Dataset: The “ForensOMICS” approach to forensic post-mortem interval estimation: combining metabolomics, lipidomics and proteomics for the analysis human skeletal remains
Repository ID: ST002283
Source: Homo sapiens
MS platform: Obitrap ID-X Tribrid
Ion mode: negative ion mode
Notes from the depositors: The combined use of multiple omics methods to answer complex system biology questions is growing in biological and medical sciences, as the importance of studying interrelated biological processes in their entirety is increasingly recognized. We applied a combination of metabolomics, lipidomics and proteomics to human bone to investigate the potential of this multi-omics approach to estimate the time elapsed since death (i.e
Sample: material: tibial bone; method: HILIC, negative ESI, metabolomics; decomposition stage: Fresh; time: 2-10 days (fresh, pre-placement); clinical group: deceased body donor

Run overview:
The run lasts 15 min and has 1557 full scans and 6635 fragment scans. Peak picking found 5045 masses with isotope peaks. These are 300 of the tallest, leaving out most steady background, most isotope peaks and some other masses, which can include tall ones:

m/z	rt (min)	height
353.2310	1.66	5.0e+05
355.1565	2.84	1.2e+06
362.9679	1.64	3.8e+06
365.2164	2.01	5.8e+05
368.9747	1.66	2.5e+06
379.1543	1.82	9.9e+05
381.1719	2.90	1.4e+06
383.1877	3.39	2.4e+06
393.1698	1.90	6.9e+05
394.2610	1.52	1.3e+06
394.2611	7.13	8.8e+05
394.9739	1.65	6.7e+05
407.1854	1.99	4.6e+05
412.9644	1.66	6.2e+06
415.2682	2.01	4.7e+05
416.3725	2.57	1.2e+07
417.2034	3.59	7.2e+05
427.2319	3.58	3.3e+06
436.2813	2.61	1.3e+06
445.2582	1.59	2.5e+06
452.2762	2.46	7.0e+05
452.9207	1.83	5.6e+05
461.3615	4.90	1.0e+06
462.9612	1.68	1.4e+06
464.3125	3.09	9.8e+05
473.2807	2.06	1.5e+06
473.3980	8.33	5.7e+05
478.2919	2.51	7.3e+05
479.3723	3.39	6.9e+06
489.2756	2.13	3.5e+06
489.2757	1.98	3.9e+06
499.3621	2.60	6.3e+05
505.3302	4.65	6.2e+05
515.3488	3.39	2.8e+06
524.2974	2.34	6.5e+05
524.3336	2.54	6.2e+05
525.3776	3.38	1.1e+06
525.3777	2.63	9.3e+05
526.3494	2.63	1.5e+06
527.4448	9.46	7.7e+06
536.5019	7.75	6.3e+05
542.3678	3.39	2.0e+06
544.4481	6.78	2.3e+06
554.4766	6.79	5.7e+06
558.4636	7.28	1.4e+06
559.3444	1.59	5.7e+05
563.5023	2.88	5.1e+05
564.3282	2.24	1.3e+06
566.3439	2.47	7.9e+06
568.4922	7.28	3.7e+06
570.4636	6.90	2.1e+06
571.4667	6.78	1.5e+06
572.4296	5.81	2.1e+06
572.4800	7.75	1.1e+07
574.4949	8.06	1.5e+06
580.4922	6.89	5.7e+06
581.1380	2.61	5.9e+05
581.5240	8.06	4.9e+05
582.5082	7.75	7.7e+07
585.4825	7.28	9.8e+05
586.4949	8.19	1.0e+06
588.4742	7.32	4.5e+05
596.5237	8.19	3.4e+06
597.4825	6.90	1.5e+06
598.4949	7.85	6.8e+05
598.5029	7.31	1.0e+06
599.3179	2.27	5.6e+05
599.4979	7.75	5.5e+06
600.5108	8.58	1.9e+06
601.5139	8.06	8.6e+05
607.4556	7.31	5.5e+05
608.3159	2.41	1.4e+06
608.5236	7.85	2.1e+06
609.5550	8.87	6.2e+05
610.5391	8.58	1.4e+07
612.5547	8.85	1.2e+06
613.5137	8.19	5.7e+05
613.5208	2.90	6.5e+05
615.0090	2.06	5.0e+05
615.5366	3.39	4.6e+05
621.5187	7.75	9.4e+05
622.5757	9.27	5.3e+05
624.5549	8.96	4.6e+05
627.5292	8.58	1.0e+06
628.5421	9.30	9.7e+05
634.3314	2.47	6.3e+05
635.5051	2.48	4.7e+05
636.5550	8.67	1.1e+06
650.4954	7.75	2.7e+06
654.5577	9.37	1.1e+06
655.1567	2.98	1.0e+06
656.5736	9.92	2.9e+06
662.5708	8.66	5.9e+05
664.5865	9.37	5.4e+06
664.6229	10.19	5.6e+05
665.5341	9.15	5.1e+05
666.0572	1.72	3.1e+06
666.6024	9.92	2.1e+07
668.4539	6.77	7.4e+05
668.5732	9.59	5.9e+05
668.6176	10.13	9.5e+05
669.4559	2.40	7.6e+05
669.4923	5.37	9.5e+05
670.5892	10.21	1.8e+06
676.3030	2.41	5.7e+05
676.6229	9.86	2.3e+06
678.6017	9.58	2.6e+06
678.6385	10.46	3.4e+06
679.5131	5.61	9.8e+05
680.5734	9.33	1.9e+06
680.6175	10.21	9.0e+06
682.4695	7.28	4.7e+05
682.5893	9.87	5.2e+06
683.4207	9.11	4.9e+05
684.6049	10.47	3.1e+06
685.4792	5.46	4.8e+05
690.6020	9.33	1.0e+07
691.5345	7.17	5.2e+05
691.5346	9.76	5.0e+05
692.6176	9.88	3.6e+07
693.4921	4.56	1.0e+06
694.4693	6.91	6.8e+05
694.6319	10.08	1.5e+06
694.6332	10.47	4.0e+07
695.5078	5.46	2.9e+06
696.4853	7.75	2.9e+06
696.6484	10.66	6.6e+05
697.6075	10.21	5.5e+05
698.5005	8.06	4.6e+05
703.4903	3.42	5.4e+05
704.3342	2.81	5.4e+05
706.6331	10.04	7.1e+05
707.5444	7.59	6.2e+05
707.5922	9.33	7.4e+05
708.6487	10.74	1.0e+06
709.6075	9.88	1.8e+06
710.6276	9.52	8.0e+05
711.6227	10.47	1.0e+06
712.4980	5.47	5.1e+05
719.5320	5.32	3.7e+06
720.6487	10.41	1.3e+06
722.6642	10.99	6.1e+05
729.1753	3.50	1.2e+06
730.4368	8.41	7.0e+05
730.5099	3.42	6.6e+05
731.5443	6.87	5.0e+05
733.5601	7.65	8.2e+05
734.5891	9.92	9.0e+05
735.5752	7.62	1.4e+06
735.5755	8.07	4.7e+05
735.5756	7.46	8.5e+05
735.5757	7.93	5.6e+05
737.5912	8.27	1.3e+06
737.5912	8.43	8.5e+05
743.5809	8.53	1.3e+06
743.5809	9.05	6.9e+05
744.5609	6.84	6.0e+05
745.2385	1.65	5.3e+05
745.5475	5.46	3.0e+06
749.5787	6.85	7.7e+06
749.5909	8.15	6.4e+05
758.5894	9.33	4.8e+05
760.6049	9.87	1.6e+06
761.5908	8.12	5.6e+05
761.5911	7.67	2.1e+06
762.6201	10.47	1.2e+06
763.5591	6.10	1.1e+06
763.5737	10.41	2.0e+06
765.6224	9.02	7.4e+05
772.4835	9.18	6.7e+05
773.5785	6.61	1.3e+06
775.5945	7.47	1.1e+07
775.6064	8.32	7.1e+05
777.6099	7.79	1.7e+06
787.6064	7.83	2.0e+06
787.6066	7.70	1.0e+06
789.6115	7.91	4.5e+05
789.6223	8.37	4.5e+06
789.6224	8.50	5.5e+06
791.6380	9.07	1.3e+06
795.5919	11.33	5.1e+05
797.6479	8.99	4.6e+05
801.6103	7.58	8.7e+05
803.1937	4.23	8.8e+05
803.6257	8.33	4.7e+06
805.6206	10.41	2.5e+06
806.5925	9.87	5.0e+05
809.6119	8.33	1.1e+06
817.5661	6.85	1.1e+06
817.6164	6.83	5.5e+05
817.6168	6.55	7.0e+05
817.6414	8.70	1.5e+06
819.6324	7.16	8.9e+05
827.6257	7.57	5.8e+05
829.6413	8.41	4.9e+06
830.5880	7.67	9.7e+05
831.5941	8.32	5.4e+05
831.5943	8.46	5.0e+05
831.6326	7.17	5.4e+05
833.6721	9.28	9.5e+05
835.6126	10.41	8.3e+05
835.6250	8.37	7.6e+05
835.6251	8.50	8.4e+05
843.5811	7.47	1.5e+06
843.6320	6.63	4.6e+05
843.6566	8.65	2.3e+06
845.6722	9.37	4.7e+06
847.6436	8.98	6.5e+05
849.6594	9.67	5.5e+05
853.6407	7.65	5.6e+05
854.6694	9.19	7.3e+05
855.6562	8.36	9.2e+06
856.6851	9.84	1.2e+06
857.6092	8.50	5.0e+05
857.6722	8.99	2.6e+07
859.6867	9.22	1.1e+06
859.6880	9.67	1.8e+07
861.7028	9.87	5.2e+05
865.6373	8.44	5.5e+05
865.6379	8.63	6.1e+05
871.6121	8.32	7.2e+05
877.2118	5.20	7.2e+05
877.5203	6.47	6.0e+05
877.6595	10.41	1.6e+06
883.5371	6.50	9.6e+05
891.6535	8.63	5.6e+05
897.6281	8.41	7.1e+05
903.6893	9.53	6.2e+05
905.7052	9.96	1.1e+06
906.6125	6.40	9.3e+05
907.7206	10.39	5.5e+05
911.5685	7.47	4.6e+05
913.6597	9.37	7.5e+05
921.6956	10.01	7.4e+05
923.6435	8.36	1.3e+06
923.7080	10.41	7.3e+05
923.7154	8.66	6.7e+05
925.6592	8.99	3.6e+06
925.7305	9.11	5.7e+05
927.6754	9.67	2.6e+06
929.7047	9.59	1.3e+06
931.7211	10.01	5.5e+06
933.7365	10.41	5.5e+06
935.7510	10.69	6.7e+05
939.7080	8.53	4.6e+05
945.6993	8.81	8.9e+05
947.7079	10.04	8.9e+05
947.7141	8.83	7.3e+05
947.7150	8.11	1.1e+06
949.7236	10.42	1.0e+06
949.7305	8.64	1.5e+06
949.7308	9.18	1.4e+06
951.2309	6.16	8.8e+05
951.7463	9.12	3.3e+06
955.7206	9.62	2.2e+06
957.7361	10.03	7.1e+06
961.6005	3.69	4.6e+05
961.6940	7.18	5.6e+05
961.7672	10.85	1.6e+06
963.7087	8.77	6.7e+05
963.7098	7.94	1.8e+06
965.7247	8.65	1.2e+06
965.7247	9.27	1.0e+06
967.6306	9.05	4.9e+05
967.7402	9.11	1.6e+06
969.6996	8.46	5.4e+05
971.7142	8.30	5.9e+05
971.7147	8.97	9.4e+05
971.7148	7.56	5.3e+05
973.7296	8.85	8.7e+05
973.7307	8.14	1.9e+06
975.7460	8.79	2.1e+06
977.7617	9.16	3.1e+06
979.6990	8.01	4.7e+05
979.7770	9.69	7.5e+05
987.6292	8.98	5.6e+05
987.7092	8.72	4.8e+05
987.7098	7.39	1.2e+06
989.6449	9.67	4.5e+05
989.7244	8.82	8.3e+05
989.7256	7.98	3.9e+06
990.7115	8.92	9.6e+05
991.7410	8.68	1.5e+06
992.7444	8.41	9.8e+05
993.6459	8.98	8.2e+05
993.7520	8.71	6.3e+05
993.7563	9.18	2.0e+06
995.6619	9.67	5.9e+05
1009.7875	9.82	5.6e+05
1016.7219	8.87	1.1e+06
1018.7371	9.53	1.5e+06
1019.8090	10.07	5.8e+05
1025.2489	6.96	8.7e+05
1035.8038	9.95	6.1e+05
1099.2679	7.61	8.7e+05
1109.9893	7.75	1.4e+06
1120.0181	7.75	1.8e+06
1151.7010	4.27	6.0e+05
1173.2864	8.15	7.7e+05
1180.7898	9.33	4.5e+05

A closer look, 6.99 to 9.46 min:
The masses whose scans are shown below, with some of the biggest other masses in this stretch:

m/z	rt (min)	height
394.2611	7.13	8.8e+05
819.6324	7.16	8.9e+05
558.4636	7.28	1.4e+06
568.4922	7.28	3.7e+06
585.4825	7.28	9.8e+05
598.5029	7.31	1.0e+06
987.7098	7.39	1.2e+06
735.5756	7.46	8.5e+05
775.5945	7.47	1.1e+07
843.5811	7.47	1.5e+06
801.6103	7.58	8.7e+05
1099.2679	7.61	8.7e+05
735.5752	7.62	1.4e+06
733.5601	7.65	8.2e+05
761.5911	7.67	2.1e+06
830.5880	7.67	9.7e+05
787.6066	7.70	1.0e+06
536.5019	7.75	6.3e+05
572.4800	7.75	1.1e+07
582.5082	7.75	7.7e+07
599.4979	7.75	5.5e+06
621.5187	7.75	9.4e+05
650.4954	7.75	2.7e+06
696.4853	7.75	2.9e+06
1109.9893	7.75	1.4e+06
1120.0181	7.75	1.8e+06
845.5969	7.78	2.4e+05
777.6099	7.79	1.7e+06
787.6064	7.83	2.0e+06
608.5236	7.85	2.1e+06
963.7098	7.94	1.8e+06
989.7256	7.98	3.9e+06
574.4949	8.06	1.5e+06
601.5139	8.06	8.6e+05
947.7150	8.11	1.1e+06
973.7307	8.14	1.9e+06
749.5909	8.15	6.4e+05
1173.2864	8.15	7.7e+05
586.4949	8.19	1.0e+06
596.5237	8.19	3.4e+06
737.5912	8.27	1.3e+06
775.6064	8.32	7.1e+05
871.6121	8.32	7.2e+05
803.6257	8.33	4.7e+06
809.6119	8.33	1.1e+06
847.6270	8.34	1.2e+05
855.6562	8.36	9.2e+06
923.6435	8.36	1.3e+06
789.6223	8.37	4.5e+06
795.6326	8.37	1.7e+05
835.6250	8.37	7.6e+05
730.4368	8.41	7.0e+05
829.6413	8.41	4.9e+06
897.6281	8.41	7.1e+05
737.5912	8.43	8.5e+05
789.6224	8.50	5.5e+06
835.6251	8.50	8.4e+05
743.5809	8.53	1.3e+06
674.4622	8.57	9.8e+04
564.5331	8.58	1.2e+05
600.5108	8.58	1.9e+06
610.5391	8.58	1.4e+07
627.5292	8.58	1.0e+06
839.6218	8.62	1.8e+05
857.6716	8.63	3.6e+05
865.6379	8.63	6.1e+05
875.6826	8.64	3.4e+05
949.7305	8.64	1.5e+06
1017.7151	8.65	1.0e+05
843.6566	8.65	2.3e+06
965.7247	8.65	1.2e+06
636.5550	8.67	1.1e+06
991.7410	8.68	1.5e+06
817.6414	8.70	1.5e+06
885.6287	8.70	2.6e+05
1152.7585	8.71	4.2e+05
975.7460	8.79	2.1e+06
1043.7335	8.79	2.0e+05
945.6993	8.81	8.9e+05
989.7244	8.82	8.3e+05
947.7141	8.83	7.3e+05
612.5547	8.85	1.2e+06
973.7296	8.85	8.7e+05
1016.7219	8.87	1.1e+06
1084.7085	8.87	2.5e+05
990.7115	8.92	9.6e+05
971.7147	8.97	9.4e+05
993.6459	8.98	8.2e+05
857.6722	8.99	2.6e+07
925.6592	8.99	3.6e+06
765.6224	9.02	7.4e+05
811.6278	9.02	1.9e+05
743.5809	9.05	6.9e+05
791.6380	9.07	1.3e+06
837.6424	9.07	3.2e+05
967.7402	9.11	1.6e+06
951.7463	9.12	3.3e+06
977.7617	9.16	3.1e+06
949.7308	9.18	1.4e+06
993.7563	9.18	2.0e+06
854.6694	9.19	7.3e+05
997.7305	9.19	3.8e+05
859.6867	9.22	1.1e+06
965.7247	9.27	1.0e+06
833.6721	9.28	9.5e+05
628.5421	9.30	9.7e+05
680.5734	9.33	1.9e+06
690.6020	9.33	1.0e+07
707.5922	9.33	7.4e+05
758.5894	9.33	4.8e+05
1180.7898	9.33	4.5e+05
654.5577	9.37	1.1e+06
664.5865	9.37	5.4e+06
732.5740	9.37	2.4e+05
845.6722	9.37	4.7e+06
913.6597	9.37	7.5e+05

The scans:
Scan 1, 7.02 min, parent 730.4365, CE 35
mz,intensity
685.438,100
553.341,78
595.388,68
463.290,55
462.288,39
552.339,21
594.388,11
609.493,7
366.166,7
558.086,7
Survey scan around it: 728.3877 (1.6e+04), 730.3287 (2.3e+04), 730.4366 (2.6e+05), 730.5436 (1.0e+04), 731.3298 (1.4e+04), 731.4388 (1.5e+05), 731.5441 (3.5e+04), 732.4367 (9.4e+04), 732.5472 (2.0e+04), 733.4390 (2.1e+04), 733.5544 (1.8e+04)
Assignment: Candidate ion formulas, none certain: C37H64NO13-, score 0.22.

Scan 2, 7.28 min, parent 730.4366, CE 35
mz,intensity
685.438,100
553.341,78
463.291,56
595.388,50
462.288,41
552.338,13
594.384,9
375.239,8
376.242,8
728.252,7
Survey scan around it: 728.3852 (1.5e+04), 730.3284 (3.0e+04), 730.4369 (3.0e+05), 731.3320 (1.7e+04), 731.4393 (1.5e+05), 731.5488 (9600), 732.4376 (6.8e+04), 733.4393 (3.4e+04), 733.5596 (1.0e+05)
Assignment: Candidate ion formulas, none certain: C37H64NO13-, score 0.22.

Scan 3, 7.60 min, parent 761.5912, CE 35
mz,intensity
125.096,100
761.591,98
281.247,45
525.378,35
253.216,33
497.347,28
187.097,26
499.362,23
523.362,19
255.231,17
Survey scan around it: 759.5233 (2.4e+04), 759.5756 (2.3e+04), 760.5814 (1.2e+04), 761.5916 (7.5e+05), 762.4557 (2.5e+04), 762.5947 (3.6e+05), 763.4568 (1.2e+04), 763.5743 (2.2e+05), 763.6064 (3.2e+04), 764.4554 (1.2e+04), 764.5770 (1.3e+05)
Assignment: Ion formula probably C46H81O8-.
Peak assignments:
  125.096 = C8H13O-
  187.097 = C9H15O4-
  253.216 = C16H29O2-
  255.231 = C16H31O2-
  281.247 = C18H33O2-
  497.347 = C28H49O7-
  499.362 = C28H51O7-
  523.362 = C30H51O7-
  525.378 = C30H53O7-
  761.591 = precursor

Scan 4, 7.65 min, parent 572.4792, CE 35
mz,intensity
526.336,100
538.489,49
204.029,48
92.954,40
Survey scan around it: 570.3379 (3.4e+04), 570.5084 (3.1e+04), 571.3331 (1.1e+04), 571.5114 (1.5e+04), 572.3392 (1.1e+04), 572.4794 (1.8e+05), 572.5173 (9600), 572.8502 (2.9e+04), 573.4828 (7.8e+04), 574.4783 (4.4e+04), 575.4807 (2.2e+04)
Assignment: Ion formula probably C34H67ClNO3-. Another ion of the same compound would help confirm this. Much of the strong signal is not assigned to this ion.

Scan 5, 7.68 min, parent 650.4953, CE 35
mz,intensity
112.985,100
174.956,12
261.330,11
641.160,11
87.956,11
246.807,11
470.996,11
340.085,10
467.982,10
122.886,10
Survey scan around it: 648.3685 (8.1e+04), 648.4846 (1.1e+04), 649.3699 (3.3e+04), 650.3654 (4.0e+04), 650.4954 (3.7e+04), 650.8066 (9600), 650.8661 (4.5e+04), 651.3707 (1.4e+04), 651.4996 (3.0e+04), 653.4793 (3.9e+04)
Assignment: Comes out with scan 4, and together they fit one molecule, C34H67NO3, as [M+Cl]- there and [M+CF3COO]- here. Tentatively the lipid Cer 34:1;O2 (C34H67NO3, [M+CF3COO]-). Another ion of the same compound would help confirm this. Confidence 0.54. The spectrum may be mixed.
Peak assignments:
  112.985 = C2F3O2-

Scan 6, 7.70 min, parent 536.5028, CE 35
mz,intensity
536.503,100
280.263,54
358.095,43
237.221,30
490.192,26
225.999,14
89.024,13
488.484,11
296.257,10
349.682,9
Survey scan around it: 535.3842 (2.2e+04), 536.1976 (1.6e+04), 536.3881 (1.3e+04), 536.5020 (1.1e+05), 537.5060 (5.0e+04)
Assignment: Comes out with scan 5, and together they fit one molecule, C34H67NO3, as [M+CF3COO]- there and [M-H]- here. That would make the ion C34H66NO3-.

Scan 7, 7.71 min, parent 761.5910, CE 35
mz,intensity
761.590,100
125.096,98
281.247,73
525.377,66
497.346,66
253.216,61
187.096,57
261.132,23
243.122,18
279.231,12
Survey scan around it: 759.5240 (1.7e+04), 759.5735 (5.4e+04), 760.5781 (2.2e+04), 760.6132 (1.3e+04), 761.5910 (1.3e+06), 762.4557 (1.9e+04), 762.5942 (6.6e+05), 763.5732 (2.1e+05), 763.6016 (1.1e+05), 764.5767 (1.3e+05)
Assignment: Ion formula probably C46H81O8-.
Peak assignments:
  125.096 = C8H13O-
  187.096 = C9H15O4-
  243.122 = C12H19O5-
  253.216 = C16H29O2-
  261.132 = C12H21O6-
  279.231 = C18H31O2-
  281.247 = C18H33O2-
  497.346 = C28H49O7-
  525.377 = C30H53O7-
  761.590 = precursor

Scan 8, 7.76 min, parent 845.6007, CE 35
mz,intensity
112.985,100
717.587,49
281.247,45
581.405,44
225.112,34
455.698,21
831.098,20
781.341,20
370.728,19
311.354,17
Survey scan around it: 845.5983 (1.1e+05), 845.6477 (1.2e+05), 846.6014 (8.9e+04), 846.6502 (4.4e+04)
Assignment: Composition C43H87N2NaO10P-; not identified further. Another ion of the same compound would help confirm this. Confidence 0.92.
Peak assignments:
  112.985 = C2H2NaO4-

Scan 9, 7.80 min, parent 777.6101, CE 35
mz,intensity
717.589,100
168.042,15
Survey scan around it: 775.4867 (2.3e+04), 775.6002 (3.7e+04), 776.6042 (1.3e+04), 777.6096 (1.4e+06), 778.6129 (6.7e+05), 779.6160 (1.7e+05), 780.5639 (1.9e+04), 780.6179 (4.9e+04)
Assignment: [M+HCOO]- of SM 36:0;O2, C41H85N2O6P. Confidence 0.96.
Peak assignments:
  168.042 = C4H11NO4P-
  717.589 = C40H82N2O6P-

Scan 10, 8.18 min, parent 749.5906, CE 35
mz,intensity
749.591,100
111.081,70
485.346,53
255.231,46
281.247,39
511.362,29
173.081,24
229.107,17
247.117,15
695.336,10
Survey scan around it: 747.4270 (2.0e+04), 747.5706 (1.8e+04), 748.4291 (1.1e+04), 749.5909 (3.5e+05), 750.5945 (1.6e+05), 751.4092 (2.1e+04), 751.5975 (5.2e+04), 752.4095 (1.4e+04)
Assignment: C45H81O8-; most likely C45H82O8 as [M-H]-. No structure assigned. Confidence 0.96.
Peak assignments:
  111.081 = C7H11O-
  173.081 = C8H13O4-
  229.107 = C11H17O5-
  247.117 = C11H19O6-
  255.231 = C16H31O2-
  281.247 = C18H33O2-
  485.346 = C27H49O7-
  511.362 = C29H51O7-
  749.591 = precursor

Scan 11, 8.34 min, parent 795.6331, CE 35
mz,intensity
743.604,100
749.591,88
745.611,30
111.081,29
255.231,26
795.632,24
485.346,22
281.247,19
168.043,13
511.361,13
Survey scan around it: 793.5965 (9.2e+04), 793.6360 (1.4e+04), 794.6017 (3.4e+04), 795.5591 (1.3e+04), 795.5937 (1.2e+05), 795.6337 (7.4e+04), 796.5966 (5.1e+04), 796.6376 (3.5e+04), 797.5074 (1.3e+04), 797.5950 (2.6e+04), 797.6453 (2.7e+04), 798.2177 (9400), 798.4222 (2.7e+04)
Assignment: Composition C46H88N2O6P-; not identified further. Another ion of the same compound would help confirm this. Confidence 0.96.
Peak assignments:
  111.081 = C7H11O-
  168.043 = C4H11NO4P-
  255.231 = C16H31O2-
  281.247 = C18H33O2-
  485.346 = C26H50N2O4P-
  511.361 = C28H52N2O4P-
  743.604 = C42H84N2O6P-
  749.591 = C44H82N2O5P-
  795.632 = precursor

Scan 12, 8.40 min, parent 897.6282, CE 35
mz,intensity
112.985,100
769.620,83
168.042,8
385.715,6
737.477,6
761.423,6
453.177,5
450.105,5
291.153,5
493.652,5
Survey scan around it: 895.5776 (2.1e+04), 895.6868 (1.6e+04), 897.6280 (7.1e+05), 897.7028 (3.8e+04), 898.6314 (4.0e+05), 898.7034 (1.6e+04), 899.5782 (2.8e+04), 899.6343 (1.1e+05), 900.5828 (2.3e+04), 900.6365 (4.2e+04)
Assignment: Composition C47H91N2NaO10P-; not identified further. Another ion of the same compound would help confirm this. Confidence 0.92.
Peak assignments:
  112.985 = C2H2NaO4-

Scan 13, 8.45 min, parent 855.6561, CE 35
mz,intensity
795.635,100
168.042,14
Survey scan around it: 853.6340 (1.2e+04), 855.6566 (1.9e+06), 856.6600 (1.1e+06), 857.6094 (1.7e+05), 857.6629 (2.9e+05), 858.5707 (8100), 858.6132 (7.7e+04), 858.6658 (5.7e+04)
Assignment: C48H92N2O8P-; most likely C47H91N2O6P as [M+HCOO]-. No structure assigned. Confidence 0.99. Class: Sphingolipids.
Peak assignments:
  168.042 = C4H11NO4P-
  795.635 = C46H88N2O6P-

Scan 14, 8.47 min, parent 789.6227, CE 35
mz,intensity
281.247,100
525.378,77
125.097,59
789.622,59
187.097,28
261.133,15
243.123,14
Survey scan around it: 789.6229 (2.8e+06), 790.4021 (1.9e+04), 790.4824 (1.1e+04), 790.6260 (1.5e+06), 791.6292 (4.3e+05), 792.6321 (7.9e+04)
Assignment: Ion formula probably C48H85O8-.
Peak assignments:
  125.097 = C8H13O-
  187.097 = C9H15O4-
  243.123 = C12H19O5-
  261.133 = C12H21O6-
  281.247 = C18H33O2-
  525.378 = C30H53O7-
  789.622 = precursor

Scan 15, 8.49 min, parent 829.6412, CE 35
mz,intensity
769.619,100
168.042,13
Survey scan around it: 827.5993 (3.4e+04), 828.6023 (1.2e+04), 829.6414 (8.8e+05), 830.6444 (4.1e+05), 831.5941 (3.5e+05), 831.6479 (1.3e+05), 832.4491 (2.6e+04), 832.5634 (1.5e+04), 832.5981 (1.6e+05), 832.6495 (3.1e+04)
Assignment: [M+HCOO]- of SM 40:2;O2, C45H89N2O6P. Confidence 0.91.
Peak assignments:
  168.042 = C4H11NO4P-
  769.619 = C44H86N2O6P-

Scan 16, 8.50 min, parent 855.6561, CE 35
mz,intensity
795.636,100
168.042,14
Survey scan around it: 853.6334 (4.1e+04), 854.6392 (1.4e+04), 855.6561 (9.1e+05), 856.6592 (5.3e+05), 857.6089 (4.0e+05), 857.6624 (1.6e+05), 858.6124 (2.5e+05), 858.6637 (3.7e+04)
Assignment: [M+HCOO]- of SM 42:3;O2, C47H91N2O6P. Confidence 0.98.
Peak assignments:
  168.042 = C4H11NO4P-
  795.636 = C46H88N2O6P-

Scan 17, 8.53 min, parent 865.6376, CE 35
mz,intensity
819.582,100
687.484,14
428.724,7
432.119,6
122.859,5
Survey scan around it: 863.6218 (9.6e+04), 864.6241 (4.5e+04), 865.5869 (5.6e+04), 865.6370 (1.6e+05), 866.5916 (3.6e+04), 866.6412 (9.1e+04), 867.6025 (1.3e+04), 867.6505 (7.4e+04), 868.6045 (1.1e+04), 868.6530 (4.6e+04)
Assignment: Composition C47H91N2NaO8P-; not identified further. Another ion of the same compound would help confirm this. Confidence 0.96.
Peak assignments:
  819.582 = C46H85NaO8P-

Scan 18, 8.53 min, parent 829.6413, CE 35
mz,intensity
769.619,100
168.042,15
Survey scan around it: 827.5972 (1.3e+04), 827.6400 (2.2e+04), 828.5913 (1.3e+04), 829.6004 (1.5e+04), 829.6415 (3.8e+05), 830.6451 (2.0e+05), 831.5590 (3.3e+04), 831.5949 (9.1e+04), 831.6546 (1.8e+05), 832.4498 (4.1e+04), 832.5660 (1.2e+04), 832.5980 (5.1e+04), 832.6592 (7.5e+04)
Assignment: Fragments are those of a sphingomyelin. Mass fits SM 40:2;O2, C45H89N2O6P, as [M+HCOO]-.
Peak assignments:
  168.042 = C4H11NO4P-
  769.619 = C44H86N2O6P-

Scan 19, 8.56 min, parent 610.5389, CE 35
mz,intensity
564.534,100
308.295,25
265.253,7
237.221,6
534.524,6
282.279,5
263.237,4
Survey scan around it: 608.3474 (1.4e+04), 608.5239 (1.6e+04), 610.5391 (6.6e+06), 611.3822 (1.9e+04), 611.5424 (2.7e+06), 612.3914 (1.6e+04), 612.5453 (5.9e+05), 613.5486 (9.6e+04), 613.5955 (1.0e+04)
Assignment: Composition C37H72NO5-; not identified further. Confidence 1.00.
Peak assignments:
  237.221 = C16H29O-
  263.237 = C18H31O-
  265.253 = C18H33O-
  282.279 = C18H36NO-
  308.295 = C20H38NO-
  534.524 = C35H68NO2-
  564.534 = C36H70NO3-

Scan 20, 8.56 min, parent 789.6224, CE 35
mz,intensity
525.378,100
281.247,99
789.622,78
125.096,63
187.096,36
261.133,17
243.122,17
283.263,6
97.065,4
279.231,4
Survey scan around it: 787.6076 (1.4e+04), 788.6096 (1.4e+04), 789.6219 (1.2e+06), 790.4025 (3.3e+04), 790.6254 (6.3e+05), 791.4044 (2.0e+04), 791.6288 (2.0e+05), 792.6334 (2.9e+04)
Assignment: Ion formula probably C48H85O8-.
Peak assignments:
  97.065 = C6H9O-
  125.096 = C8H13O-
  187.096 = C9H15O4-
  243.122 = C12H19O5-
  261.133 = C12H21O6-
  279.231 = C18H31O2-
  281.247 = C18H33O2-
  283.263 = C18H35O2-
  525.378 = C30H53O7-
  789.622 = precursor

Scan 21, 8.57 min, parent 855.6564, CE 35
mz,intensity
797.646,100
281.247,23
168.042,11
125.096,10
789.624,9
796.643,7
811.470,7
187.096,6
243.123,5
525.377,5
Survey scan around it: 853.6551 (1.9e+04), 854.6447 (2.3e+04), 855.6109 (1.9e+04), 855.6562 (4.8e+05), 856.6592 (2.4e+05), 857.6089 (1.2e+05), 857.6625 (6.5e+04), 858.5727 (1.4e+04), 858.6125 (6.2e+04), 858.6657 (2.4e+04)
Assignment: C48H92N2O8P-; most likely C46H89N2O6P as [M+CH3COO]-. No structure assigned. Confidence 0.80. Class: Sphingolipids.
Peak assignments:
  125.096 = C8H13O-
  168.042 = C4H11NO4P-
  187.096 = C9H15O4-
  243.123 = C12H19O5-
  281.247 = C18H33O2-

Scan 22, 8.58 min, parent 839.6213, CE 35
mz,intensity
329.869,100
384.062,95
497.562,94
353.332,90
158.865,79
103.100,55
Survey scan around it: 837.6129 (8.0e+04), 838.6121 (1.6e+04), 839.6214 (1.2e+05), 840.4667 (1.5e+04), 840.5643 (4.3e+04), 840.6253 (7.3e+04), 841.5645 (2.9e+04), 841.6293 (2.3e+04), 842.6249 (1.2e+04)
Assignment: Ion formula probably C45H89N2NaO8P-. Another ion of the same compound would help confirm this.

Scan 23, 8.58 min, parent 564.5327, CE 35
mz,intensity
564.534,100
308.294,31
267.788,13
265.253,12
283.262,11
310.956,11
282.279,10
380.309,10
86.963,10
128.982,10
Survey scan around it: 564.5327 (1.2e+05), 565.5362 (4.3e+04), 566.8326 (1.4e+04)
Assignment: Comes out with scan 19, and the two masses fit one molecule, C36H71NO3, as [M+HCOO]- there and [M-H]- here. Likely the lipid Cer 36:1;O2 (C36H71NO3, [M-H]-).

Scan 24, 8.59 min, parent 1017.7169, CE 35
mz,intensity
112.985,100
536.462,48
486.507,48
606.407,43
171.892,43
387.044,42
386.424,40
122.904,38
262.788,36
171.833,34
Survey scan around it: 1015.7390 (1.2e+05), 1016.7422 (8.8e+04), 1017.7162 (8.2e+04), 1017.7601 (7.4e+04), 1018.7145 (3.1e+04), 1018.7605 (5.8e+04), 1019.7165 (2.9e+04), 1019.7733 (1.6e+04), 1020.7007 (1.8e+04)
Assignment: Ion formula probably C64H98NaO8-. Another ion of the same compound would help confirm this. Much of the strong signal is not assigned to this ion.

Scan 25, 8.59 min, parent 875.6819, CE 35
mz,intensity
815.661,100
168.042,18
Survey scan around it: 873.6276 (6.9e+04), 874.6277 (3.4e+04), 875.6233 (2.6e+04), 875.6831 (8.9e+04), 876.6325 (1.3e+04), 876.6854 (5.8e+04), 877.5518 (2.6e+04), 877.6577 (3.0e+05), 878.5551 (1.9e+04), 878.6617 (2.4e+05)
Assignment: Tentatively the lipid SM 42:1;O3 (C47H95N2O7P, [M+HCOO]-). Confidence 0.69.
Peak assignments:
  168.042 = C4H11NO4P-
  815.661 = C46H92N2O7P-

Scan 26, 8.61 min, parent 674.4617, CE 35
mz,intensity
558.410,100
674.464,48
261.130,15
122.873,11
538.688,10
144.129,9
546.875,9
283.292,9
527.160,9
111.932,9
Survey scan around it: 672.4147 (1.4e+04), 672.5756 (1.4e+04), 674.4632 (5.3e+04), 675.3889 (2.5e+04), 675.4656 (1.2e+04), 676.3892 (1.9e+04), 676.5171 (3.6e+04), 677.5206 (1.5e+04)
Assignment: Candidate ion formulas, none certain: C39H64NO8-, score 0.08.

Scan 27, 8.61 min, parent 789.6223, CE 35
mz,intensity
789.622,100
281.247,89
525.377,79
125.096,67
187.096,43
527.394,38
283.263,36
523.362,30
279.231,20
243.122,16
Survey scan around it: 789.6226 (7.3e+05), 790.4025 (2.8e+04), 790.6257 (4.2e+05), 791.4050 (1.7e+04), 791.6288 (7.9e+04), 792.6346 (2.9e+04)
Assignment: Ion formula probably C48H85O8-.
Peak assignments:
  125.096 = C8H13O-
  187.096 = C9H15O4-
  243.122 = C12H19O5-
  279.231 = C18H31O2-
  281.247 = C18H33O2-
  283.263 = C18H35O2-
  523.362 = C30H51O7-
  525.377 = C30H53O7-
  527.394 = C30H55O7-
  789.622 = precursor

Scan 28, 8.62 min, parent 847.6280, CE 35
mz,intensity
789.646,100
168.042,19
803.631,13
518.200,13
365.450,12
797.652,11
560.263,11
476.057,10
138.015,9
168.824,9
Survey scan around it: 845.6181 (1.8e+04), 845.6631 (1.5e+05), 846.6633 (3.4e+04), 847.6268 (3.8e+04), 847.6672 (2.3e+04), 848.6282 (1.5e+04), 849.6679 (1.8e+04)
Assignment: Ion formula probably C46H89NO10P-. The selected precursor is its M+1 isotope peak.

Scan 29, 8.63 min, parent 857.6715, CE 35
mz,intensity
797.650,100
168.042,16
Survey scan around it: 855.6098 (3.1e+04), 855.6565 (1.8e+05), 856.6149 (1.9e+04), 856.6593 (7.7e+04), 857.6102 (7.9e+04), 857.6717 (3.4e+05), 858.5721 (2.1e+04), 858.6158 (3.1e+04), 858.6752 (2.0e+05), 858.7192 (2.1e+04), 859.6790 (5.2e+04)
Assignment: Level 3: SM 42:2;O2 | C47H93N2O6P | [M+HCOO]-. Only the total of carbons and double bonds is known.
Peak assignments:
  168.042 = C4H11NO4P-
  797.650 = C46H90N2O6P-

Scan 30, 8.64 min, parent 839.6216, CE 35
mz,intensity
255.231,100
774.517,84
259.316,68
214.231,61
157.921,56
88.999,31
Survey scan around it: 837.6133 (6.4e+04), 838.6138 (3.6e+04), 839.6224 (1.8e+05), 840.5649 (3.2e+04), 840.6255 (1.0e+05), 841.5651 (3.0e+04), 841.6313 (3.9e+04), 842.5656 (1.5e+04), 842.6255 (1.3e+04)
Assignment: Composition C45H89N2NaO8P-; not identified further. Another ion of the same compound would help confirm this. Much of the strong signal is not assigned to this ion.

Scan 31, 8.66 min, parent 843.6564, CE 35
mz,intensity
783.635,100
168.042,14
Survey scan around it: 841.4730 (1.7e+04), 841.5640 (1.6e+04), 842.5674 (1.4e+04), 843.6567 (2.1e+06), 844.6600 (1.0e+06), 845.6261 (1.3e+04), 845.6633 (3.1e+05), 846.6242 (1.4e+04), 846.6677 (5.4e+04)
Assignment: [M+HCOO]- of SM 41:2;O2, C46H91N2O6P. Confidence 0.98.
Peak assignments:
  168.042 = C4H11NO4P-
  783.635 = C45H88N2O6P-

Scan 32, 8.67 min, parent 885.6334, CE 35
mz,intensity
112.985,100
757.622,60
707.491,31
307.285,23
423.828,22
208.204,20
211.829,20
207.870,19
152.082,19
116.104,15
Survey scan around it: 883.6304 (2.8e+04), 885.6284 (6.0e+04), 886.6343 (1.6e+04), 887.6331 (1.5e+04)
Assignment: Ion formula probably C46H91N2NaO10P-. Another ion of the same compound would help confirm this. Confidence 0.73.
Peak assignments:
  112.985 = C2H2NaO4-
  208.204 = C12H27NNa-

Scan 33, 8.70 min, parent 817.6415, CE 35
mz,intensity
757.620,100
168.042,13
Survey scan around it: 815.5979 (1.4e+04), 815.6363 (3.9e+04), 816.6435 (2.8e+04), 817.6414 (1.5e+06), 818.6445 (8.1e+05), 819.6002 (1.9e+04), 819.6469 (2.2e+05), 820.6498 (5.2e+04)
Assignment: [M+HCOO]- of SM 39:1;O2, C44H89N2O6P. Confidence 0.99.
Peak assignments:
  168.042 = C4H11NO4P-
  757.620 = C43H86N2O6P-

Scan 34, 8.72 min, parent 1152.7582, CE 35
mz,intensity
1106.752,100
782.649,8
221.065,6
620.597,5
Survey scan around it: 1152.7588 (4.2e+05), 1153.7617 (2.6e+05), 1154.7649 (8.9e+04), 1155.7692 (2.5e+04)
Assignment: Composition C59H110NO20-; not identified further. Confidence 0.98. Class: Sphingolipids.
Peak assignments:
  221.065 = C8H13O7-
  782.649 = C46H88NO8-
  1106.752 = C58H108NO18-

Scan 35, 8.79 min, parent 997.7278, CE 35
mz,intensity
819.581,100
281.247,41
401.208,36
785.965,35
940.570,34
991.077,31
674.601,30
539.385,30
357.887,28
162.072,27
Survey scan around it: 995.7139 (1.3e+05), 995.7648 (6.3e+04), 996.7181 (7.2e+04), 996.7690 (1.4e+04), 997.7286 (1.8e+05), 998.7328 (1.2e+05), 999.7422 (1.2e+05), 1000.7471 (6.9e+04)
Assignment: Ion formula probably C65H98NaO6-. Another ion of the same compound would help confirm this. Much of the strong signal is not assigned to this ion.

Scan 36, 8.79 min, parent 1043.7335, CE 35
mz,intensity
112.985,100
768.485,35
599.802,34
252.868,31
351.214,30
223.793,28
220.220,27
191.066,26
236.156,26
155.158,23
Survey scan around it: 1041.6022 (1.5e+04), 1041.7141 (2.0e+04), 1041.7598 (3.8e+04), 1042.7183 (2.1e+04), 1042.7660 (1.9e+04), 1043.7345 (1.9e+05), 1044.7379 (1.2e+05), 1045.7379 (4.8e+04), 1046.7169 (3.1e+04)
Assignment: Ion formula probably C66H100NaO8-. Another ion of the same compound would help confirm this. Confidence 0.73.
Peak assignments:
  112.985 = C2H2NaO4-

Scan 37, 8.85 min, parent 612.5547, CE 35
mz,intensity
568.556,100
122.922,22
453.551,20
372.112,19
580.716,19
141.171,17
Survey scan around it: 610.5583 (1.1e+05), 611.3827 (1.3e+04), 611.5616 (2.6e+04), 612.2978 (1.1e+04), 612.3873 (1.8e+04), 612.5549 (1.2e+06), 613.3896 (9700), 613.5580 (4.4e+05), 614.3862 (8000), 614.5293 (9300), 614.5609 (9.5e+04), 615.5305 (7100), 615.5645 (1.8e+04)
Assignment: Reads as inorganic or metal-containing ion. Confidence 0.65.

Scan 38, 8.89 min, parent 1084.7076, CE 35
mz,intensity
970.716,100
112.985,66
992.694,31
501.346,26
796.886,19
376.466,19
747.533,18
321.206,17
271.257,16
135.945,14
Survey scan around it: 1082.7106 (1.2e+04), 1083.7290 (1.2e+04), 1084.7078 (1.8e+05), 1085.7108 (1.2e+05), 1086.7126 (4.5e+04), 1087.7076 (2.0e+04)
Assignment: Composition C56H103NNaO17-; not identified further. Another ion of the same compound would help confirm this. Confidence 0.96.
Peak assignments:
  112.985 = C2H2NaO4-

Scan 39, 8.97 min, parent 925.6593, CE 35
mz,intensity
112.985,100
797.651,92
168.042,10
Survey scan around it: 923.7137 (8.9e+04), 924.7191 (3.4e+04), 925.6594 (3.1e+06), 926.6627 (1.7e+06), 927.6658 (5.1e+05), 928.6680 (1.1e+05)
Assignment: Composition C49H95N2NaO10P-; not identified further. Another ion of the same compound would help confirm this. Confidence 0.91.
Peak assignments:
  112.985 = C2H2NaO4-

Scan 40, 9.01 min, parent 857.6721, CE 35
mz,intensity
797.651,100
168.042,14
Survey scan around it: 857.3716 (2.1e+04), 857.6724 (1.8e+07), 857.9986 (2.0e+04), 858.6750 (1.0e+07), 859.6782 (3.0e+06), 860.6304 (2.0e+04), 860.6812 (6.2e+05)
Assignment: [M+HCOO]- of SM 42:2;O2, C47H93N2O6P. Confidence 1.00.
Peak assignments:
  168.042 = C4H11NO4P-
  797.651 = C46H90N2O6P-

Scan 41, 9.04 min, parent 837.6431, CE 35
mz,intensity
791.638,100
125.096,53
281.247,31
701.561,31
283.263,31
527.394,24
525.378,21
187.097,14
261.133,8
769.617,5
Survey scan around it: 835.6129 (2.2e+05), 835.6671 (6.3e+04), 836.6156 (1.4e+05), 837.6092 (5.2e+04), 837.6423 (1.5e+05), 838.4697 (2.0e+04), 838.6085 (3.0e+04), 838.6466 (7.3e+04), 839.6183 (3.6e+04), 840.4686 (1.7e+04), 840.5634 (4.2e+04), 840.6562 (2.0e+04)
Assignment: Composition C49H89O10-; not identified further. Confidence 0.97. Class: Glycerolipids.
Peak assignments:
  125.096 = C8H13O-
  187.097 = C9H15O4-
  261.133 = C12H21O6-
  281.247 = C18H33O2-
  283.263 = C18H35O2-
  525.378 = C30H53O7-
  527.394 = C30H55O7-
  701.561 = C40H77O9-
  769.617 = C45H85O9-
  791.638 = C48H87O8-

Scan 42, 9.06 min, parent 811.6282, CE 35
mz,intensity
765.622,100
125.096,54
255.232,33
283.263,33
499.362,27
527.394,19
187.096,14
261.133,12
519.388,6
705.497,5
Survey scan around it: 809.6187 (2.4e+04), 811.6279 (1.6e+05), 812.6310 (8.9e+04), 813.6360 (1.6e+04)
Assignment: Composition C47H87O10-; not identified further. Confidence 0.99.
Peak assignments:
  125.096 = C8H13O-
  187.096 = C9H15O4-
  255.232 = C16H31O2-
  261.133 = C12H21O6-
  283.263 = C18H35O2-
  499.362 = C28H51O7-
  519.388 = C28H55O8-
  527.394 = C30H55O7-
  765.622 = C46H85O8-

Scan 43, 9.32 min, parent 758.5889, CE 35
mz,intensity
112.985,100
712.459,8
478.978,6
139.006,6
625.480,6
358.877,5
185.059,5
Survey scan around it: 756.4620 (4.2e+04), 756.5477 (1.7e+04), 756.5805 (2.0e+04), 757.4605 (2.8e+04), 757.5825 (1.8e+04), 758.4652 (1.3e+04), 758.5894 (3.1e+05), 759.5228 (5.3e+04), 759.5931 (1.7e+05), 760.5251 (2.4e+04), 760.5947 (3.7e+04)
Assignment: Composition C44H81NNaO7-; not identified further. Another ion of the same compound would help confirm this. Confidence 0.98.
Peak assignments:
  112.985 = C2H2NaO4-
  625.480 = C38H66NaO5-

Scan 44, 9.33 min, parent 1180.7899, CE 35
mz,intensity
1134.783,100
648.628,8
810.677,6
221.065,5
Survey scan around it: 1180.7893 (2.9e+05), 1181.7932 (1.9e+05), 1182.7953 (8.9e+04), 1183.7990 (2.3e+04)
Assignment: Composition C61H114NO20-; not identified further. Confidence 0.99.
Peak assignments:
  221.065 = C8H13O7-
  810.677 = C48H92NO8-
  1134.783 = C60H112NO18-

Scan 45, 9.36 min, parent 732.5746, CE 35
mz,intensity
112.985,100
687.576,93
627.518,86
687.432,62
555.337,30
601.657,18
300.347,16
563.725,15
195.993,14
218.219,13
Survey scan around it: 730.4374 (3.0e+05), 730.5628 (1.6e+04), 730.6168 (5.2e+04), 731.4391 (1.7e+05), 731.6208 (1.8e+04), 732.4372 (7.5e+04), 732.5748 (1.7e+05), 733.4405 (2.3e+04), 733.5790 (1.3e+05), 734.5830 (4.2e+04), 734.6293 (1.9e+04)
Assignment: Composition C42H79NNaO7-; not identified further. Another ion of the same compound would help confirm this. Confidence 0.96.
Peak assignments:
  112.985 = C2H2NaO4-

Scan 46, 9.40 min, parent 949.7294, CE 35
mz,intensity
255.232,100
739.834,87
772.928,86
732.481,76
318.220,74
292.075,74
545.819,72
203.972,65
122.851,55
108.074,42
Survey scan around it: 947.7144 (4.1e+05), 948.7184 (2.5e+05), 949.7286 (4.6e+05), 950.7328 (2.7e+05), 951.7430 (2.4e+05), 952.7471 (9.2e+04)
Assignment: Ion formula probably C63H97O6-.

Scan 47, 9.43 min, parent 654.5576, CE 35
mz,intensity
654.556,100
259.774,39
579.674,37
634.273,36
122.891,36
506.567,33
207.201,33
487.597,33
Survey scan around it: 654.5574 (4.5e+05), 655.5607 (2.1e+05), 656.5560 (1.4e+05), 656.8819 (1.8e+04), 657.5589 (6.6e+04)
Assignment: Reads as inorganic or metal-containing ion. Confidence 0.65.

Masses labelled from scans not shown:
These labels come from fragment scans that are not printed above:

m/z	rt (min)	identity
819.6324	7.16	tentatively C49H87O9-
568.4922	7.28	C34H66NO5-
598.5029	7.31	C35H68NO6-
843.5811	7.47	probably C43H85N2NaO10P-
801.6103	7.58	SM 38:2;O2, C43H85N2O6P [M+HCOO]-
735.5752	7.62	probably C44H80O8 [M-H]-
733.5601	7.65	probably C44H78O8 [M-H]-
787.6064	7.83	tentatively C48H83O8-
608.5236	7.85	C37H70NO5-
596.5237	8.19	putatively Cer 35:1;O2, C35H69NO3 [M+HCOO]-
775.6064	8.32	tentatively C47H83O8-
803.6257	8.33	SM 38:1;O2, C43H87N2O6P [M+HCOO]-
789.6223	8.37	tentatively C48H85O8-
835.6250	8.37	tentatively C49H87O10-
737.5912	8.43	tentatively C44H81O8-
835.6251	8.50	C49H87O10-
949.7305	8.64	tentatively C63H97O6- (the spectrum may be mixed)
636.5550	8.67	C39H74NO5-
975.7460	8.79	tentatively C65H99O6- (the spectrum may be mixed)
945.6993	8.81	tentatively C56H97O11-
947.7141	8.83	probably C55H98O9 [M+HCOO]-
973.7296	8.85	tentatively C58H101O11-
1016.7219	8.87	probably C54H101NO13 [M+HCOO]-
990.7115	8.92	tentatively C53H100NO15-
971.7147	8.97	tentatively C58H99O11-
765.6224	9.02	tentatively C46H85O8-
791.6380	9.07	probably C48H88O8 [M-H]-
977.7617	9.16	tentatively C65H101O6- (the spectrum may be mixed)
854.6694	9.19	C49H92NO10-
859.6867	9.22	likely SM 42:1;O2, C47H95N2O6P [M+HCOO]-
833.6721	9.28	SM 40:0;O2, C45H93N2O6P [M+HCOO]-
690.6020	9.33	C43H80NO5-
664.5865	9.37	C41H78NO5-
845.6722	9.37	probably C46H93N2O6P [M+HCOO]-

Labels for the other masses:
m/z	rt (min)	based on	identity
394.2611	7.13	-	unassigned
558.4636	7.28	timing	probably [M+Cl]- of the molecule that gives 568.4922 (C33H65NO3)
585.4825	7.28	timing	probably [M+NO3]- of the molecule that gives 568.4922 (C33H65NO3)
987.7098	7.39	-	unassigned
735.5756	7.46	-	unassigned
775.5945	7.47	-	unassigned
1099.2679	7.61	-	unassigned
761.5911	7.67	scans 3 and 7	tentatively C46H81O8-
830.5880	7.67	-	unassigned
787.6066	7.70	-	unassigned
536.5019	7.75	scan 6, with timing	probably [M-H]- of the molecule that gives 650.4954 (tentatively Cer 34:1;O2)
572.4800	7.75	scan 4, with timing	probably [M+Cl]- of the molecule that gives 650.4954 (tentatively Cer 34:1;O2)
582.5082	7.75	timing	probably [M+HCOO]- of the molecule that gives 650.4954 (tentatively Cer 34:1;O2)
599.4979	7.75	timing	probably [M+NO3]- of the molecule that gives 650.4954 (tentatively Cer 34:1;O2)
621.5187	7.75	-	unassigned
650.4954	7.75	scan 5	tentatively Cer 34:1;O2, C34H67NO3 [M+CF3COO]- (the spectrum may be mixed)
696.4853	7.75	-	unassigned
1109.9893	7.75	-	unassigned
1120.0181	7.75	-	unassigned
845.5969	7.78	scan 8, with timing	probably [M+HCOO+HCOONa]- of the molecule that gives 777.6099 (SM 36:0;O2)
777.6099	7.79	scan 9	SM 36:0;O2, C41H85N2O6P [M+HCOO]-
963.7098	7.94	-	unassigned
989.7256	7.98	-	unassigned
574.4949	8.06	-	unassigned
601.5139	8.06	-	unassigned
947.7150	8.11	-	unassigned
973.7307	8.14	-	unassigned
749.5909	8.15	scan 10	probably C45H82O8 [M-H]-
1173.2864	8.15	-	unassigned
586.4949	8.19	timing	probably [M+Cl]- of the molecule that gives 596.5237 (putatively Cer 35:1;O2)
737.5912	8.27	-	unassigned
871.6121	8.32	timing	probably [M+HCOO+HCOONa]- of the molecule that gives 803.6257 (SM 38:1;O2)
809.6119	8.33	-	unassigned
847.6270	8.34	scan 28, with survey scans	probably an isotope peak of 845.6278
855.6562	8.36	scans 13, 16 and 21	SM 42:3;O2, C47H91N2O6P [M+HCOO]-
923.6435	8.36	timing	probably [M+HCOO+HCOONa]- of the molecule that gives 855.6562 (SM 42:3;O2)
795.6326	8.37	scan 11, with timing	C46H88N2O6P-, probably an in-source fragment of the molecule that gives 855.6562 (SM 42:3;O2)
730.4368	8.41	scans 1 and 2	unassigned
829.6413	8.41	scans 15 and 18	SM 40:2;O2, C45H89N2O6P [M+HCOO]-
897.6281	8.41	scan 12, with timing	probably [M+HCOO+HCOONa]- of the molecule that gives 829.6413 (SM 40:2;O2)
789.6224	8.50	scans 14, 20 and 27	tentatively C48H85O8-
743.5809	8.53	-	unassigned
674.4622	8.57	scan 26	unassigned
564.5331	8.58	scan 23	likely Cer 36:1;O2, C36H71NO3 [M-H]-
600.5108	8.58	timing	probably [M+Cl]- of the molecule that gives 564.5331 (likely Cer 36:1;O2)
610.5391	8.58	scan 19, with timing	probably [M+HCOO]- of the molecule that gives 564.5331 (likely Cer 36:1;O2)
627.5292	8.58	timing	probably [M+NO3]- of the molecule that gives 564.5331 (likely Cer 36:1;O2)
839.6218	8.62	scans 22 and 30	tentatively C45H89N2NaO8P-
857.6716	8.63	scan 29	SM 42:2;O2, C47H93N2O6P [M+HCOO]-
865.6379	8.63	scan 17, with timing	probably [M-H+HCOONa]- of the molecule that gives 843.6566 (SM 41:2;O2)
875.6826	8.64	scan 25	tentatively SM 42:1;O3, C47H95N2O7P [M+HCOO]-
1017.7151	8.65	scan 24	tentatively C64H98NaO8- (the spectrum may be mixed)
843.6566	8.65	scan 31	SM 41:2;O2, C46H91N2O6P [M+HCOO]-
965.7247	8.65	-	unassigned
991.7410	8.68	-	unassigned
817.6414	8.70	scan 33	SM 39:1;O2, C44H89N2O6P [M+HCOO]-
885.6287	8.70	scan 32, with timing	probably [M+HCOO+HCOONa]- of the molecule that gives 817.6414 (SM 39:1;O2)
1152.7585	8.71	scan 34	C59H110NO20-
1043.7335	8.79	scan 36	tentatively C66H100NaO8-
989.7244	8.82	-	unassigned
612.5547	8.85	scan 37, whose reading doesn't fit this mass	unassigned
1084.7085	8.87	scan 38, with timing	probably [M+HCOO+HCOONa]- of the molecule that gives 1016.7219 (C54H101NO13)
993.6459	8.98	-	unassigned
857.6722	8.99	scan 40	SM 42:2;O2, C47H93N2O6P [M+HCOO]-
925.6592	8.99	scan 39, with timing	probably [M+HCOO+HCOONa]- of the molecule that gives 857.6722 (SM 42:2;O2)
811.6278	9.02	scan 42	C47H87O10-
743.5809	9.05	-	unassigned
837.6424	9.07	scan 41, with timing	probably [M+HCOO]- of the molecule that gives 791.6380 (C48H88O8)
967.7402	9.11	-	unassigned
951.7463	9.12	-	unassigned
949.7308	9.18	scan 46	tentatively C63H97O6-
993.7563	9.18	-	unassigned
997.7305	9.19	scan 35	tentatively C65H98NaO6- (the spectrum may be mixed)
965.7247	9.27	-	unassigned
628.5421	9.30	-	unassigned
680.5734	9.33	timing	probably [M+Cl]- of the molecule that gives 690.6020 (C42H79NO3)
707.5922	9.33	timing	probably [M+NO3]- of the molecule that gives 690.6020 (C42H79NO3)
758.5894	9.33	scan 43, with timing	probably [M+HCOO+HCOONa]- of the molecule that gives 690.6020 (C42H79NO3)
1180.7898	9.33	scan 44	C61H114NO20-
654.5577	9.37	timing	probably [M+Cl]- of the molecule that gives 664.5865 (C40H77NO3)
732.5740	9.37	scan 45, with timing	probably [M+HCOO+HCOONa]- of the molecule that gives 664.5865 (C40H77NO3)
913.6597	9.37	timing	probably [M+HCOO+HCOONa]- of the molecule that gives 845.6722 (C46H93N2O6P)

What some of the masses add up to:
- At 7.28 min, 3 masses probably come from one molecule, C33H65NO3: 568.4922 [M+HCOO]-, 558.4636 [M+Cl]- and 585.4825 [M+NO3]-.
- At 7.75 min, 5 masses probably come from one molecule, tentatively Cer 34:1;O2 (C34H67NO3): 650.4954 [M+CF3COO]-, 536.5019 [M-H]-, 582.5082 [M+HCOO]-, 572.4800 [M+Cl]- and 599.4979 [M+NO3]-.
- At 7.79 min, 2 masses probably come from one molecule, SM 36:0;O2 (C41H85N2O6P): 777.6099 [M+HCOO]- and 845.5969 [M+HCOO+HCOONa]-.
- At 8.19 min, 2 masses probably come from one molecule, putatively Cer 35:1;O2 (C35H69NO3): 596.5237 [M+HCOO]- and 586.4949 [M+Cl]-.
- At 8.33 min, 2 masses probably come from one molecule, SM 38:1;O2 (C43H87N2O6P): 803.6257 [M+HCOO]- and 871.6121 [M+HCOO+HCOONa]-.
- At 8.36 min, 3 masses probably come from one molecule, SM 42:3;O2 (C47H91N2O6P): 855.6562 [M+HCOO]-, 923.6435 [M+HCOO+HCOONa]- and 795.6326 fragment.
- At 8.41 min, 2 masses probably come from one molecule, SM 40:2;O2 (C45H89N2O6P): 829.6413 [M+HCOO]- and 897.6281 [M+HCOO+HCOONa]-.
- At 8.58 min, 4 masses probably come from one molecule, likely Cer 36:1;O2 (C36H71NO3): 564.5331 [M-H]-, 610.5391 [M+HCOO]-, 600.5108 [M+Cl]- and 627.5292 [M+NO3]-.
- At 8.65 min, 2 masses probably come from one molecule, SM 41:2;O2 (C46H91N2O6P): 843.6566 [M+HCOO]- and 865.6379 [M-H+HCOONa]-.
- At 8.70 min, 2 masses probably come from one molecule, SM 39:1;O2 (C44H89N2O6P): 817.6414 [M+HCOO]- and 885.6287 [M+HCOO+HCOONa]-.
- At 8.87 min, 2 masses probably come from one molecule, C54H101NO13: 1016.7219 [M+HCOO]- and 1084.7085 [M+HCOO+HCOONa]-.
- At 8.99 min, 2 masses probably come from one molecule, SM 42:2;O2 (C47H93N2O6P): 857.6722 [M+HCOO]- and 925.6592 [M+HCOO+HCOONa]-.
- At 9.07 min, 2 masses probably come from one molecule, C48H88O8: 791.6380 [M-H]- and 837.6424 [M+HCOO]-.
- At 9.33 min, 4 masses probably come from one molecule, C42H79NO3: 690.6020 [M+HCOO]-, 680.5734 [M+Cl]-, 707.5922 [M+NO3]- and 758.5894 [M+HCOO+HCOONa]-.
- At 9.37 min, 2 masses probably come from one molecule, C46H93N2O6P: 845.6722 [M+HCOO]- and 913.6597 [M+HCOO+HCOONa]-.
- At 9.37 min, 3 masses probably come from one molecule, C40H77NO3: 664.5865 [M+HCOO]-, 654.5577 [M+Cl]- and 732.5740 [M+HCOO+HCOONa]-.